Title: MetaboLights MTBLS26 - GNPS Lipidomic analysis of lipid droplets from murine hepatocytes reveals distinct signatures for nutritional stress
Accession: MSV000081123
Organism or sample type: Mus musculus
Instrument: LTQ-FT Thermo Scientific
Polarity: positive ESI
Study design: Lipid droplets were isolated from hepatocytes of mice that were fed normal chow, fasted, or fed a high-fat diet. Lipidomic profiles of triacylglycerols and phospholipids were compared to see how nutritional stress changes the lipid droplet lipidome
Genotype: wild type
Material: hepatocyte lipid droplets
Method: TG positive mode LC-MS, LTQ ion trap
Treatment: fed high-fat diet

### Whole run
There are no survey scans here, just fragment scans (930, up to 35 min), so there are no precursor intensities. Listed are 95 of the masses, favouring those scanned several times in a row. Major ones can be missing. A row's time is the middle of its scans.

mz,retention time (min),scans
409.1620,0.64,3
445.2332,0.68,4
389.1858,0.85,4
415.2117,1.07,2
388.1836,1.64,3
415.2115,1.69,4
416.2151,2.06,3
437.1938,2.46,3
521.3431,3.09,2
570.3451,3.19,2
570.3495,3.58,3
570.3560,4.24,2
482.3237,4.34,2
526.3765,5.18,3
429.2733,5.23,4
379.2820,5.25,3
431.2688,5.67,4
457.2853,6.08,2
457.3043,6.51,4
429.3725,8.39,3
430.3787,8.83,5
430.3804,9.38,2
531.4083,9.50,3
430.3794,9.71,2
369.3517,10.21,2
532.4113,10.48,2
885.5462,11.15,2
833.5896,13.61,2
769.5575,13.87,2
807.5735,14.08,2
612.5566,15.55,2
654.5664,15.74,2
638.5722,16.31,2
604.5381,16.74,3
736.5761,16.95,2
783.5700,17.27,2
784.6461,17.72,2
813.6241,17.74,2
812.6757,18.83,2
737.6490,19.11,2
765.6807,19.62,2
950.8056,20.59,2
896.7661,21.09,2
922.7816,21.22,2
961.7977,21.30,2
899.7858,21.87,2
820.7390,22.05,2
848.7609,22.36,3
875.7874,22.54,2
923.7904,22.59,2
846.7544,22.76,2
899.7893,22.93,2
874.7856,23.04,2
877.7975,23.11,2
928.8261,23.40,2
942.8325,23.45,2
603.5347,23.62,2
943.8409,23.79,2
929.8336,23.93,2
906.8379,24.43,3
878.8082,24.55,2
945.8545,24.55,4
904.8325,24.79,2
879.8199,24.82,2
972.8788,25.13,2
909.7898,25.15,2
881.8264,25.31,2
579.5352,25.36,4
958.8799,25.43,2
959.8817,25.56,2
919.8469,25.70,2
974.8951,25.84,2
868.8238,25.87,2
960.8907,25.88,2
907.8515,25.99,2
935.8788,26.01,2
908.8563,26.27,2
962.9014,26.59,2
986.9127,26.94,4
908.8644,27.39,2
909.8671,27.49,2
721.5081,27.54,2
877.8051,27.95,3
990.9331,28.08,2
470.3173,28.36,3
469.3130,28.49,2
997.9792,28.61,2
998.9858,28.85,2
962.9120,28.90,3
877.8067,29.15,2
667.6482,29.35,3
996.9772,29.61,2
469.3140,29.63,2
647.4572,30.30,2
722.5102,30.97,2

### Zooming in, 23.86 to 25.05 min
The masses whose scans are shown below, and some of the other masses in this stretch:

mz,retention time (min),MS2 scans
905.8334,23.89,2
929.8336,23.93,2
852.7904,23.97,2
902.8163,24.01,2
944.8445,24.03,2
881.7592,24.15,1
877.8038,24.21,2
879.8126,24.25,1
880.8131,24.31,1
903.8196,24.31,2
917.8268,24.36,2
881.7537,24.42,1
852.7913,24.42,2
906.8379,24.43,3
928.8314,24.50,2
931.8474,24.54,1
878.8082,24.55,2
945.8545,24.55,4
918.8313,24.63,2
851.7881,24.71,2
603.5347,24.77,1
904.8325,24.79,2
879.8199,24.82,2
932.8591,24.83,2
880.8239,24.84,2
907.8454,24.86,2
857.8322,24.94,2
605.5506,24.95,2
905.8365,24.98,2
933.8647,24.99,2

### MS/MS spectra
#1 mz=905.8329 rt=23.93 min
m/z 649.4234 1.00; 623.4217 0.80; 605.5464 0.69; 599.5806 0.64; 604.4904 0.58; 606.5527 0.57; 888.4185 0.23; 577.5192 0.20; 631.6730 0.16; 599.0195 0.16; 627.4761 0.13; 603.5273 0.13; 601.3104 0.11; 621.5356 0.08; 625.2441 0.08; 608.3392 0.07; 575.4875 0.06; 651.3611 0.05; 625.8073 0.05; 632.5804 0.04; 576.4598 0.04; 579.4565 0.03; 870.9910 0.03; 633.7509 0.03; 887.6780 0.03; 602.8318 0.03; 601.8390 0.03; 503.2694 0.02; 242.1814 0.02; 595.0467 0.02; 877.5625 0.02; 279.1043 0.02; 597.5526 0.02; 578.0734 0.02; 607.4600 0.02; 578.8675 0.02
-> Best ion formula, uncertain: C57H110NO6+. The selected precursor is its M+1 isotope peak.

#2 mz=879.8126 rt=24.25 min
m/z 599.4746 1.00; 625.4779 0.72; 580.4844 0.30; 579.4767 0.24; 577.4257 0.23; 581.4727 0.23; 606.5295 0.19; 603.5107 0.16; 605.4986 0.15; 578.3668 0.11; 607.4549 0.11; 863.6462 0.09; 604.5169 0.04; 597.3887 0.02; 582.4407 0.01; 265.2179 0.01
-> Best ion formula, uncertain: C54H107N2O6+. This ion alone may not settle the call. Much of the strong signal is not assigned to this ion.

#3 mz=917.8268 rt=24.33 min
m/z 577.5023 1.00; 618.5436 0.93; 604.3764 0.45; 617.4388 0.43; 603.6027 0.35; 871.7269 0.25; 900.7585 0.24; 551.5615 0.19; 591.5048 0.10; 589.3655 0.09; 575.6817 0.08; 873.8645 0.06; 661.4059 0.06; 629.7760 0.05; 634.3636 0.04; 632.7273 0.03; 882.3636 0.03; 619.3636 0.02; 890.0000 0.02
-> Best ion formula, uncertain: C57H109N2O6+. This ion alone may not settle the call. Estimated probability 0.57.

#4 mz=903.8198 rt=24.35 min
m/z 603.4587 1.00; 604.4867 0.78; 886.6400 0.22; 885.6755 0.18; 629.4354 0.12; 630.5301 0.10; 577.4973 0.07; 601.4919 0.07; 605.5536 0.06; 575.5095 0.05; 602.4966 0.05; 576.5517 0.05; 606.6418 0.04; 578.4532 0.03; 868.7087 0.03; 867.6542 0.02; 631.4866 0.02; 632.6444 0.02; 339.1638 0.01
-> Best ion formula, uncertain: C57H108NO6+. The selected precursor is its M+1 isotope peak.

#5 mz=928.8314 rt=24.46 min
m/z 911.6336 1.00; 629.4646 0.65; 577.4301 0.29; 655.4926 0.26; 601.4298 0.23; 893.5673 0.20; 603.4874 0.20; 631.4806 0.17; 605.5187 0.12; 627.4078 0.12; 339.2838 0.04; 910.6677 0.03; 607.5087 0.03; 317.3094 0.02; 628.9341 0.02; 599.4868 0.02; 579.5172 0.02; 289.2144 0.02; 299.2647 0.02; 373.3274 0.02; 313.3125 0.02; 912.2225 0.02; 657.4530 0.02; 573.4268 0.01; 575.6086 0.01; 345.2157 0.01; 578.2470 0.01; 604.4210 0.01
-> Best ion formula, uncertain: C59H110NO6+. Much of the strong signal is not assigned to this ion.

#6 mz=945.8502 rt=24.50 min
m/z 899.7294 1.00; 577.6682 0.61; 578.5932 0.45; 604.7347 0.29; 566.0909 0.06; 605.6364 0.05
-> Best ion formula, uncertain: C59H113N2O6+. This ion alone may not settle the call.

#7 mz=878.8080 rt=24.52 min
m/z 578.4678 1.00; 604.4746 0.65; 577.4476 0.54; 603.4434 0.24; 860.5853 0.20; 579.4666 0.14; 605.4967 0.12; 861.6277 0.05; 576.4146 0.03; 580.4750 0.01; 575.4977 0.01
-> Best ion formula, uncertain: C55H106NO6+. The selected precursor is its M+2 isotope peak.

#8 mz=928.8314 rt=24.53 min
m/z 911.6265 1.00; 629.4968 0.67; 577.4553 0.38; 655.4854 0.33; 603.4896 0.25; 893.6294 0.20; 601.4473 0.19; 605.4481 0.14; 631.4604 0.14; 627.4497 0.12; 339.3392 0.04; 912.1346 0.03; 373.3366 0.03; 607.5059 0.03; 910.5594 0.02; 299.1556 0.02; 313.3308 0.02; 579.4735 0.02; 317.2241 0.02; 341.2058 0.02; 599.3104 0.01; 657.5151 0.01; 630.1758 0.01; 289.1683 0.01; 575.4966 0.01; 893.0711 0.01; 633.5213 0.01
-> Best ion formula, uncertain: C59H110NO6+. Much of the strong signal is not assigned to this ion.

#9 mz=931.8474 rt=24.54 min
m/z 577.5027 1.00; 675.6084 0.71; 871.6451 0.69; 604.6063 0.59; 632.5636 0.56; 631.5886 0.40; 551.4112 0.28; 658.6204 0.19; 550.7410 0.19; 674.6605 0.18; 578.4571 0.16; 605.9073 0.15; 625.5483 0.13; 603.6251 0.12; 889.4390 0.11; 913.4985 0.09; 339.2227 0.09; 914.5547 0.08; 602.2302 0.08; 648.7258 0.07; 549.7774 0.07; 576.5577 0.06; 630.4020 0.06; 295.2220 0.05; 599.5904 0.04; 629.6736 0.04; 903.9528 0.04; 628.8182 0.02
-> Best ion formula, uncertain: C59H112NO6+. The selected precursor is its M+1 isotope peak. Estimated probability 0.66.

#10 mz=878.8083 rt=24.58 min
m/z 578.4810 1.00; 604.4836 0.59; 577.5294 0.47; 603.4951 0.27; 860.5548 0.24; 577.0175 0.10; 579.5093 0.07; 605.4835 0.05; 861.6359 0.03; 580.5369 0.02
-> Best ion formula, uncertain: C55H106NO6+. The selected precursor is its M+2 isotope peak.

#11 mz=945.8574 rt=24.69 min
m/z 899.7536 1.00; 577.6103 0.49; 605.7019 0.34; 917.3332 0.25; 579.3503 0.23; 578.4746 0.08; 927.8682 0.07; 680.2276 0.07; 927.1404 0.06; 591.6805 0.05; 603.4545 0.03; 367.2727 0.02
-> Best ion formula, uncertain: C59H113N2O6+. This ion alone may not settle the call. Much of the strong signal is not assigned to this ion.

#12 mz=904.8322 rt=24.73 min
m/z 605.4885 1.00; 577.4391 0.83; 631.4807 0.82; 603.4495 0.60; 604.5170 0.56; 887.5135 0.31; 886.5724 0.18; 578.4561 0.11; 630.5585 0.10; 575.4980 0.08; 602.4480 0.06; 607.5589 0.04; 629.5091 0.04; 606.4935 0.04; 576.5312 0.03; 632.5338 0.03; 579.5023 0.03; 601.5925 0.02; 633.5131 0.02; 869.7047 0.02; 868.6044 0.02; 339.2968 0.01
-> Best ion formula, uncertain: C57H110NO6+. This scan alone may not settle the call. Much of the strong signal is not assigned to this ion.

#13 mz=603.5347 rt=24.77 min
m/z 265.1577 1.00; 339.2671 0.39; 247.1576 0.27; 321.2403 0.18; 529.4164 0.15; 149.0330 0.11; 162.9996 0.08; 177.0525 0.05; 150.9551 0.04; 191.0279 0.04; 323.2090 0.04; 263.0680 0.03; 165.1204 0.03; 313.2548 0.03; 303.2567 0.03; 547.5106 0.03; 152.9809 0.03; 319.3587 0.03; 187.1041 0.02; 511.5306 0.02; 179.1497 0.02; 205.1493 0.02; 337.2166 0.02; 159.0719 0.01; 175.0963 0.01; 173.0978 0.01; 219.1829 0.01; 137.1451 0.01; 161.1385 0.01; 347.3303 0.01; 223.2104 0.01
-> Best ion formula, uncertain: C39H71O4+.

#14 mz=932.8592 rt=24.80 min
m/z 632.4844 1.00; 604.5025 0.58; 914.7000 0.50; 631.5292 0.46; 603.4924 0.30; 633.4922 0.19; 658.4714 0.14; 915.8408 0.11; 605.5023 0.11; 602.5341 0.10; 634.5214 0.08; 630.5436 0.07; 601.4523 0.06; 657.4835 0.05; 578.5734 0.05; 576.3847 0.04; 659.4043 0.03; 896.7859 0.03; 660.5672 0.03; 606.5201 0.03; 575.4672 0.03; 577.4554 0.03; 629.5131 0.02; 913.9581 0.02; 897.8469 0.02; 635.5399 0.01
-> Best ion formula, uncertain: C59H114NO6+. This scan alone may not settle the call. Much of the strong signal is not assigned to this ion.

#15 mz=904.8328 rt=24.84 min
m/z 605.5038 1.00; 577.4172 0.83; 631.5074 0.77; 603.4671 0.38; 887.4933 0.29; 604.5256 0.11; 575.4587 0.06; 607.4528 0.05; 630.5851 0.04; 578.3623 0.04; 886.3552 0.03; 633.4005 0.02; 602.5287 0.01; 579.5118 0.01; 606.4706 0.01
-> Assigned product ions: 630.5851 C41H76NO3+, 604.5256 C38H70NO4+. Best ion formula, uncertain: C57H110NO6+. Much of the strong signal is not assigned to this ion.

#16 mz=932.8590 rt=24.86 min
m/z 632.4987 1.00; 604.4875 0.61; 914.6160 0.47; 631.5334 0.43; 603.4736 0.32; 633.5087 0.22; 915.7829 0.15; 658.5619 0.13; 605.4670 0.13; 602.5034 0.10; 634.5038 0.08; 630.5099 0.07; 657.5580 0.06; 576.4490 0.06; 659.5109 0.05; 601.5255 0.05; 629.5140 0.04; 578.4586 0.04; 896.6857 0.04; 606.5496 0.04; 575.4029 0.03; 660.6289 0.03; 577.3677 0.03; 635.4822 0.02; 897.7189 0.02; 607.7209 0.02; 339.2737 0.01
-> Best ion formula, uncertain: C59H114NO6+. This scan alone may not settle the call. Much of the strong signal is not assigned to this ion.

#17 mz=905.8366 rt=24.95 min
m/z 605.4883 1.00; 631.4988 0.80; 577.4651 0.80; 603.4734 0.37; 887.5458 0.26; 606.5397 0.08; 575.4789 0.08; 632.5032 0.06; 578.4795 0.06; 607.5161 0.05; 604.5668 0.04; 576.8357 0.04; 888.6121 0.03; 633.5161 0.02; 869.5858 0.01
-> Best ion formula, uncertain: C57H110NO6+. The selected precursor is its M+1 isotope peak.

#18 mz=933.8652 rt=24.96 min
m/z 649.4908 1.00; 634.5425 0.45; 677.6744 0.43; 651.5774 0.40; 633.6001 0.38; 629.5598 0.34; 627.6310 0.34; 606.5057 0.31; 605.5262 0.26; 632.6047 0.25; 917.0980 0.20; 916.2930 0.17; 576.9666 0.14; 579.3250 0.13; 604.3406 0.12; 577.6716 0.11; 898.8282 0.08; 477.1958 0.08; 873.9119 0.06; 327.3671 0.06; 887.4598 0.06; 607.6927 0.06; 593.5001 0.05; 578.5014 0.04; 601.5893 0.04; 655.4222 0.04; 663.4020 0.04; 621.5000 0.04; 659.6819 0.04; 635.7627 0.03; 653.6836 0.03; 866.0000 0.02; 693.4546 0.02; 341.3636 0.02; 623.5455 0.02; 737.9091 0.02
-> Best ion formula, uncertain: C58H113N2O6+. This ion alone may not settle the call. Estimated probability 0.59.

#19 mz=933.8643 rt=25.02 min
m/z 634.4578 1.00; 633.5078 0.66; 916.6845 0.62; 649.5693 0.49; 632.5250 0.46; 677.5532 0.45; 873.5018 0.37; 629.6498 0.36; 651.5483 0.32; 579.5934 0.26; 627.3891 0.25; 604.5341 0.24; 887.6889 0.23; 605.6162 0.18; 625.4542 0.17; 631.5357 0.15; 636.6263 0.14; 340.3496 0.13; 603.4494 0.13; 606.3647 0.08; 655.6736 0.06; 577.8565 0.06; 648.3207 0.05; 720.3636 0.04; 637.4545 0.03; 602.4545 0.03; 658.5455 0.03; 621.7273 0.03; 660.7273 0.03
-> Best ion formula, uncertain: C59H114NO6+. The selected precursor is its M+1 isotope peak.

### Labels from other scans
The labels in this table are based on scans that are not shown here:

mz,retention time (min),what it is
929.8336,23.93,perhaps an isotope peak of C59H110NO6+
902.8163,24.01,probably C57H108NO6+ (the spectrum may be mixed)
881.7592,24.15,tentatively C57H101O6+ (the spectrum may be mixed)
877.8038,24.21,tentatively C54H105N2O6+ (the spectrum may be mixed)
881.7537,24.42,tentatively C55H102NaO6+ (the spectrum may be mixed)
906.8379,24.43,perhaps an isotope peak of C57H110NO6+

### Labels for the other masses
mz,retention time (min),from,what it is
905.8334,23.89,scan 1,perhaps an isotope peak of C57H110NO6+
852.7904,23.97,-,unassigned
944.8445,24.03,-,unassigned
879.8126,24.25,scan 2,tentatively C54H107N2O6+ (the spectrum may be mixed)
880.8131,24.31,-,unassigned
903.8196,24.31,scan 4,perhaps an isotope peak of C57H108NO6+
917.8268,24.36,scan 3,tentatively C57H109N2O6+
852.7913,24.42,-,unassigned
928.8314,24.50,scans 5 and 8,tentatively C59H110NO6+ (the spectrum may be mixed)
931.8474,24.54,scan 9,perhaps an isotope peak of C59H112NO6+
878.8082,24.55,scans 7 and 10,perhaps an isotope peak of C55H106NO6+
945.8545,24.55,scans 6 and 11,tentatively C59H113N2O6+
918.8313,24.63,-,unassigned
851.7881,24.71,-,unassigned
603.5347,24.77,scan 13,tentatively C39H71O4+
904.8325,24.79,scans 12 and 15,tentatively C57H110NO6+ (the spectrum may be mixed)
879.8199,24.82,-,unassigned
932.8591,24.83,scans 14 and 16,tentatively C59H114NO6+ (the spectrum may be mixed)
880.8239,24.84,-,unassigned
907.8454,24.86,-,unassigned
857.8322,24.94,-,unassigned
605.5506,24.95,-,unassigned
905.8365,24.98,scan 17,perhaps an isotope peak of C57H110NO6+
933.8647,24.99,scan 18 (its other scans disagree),tentatively C58H113N2O6+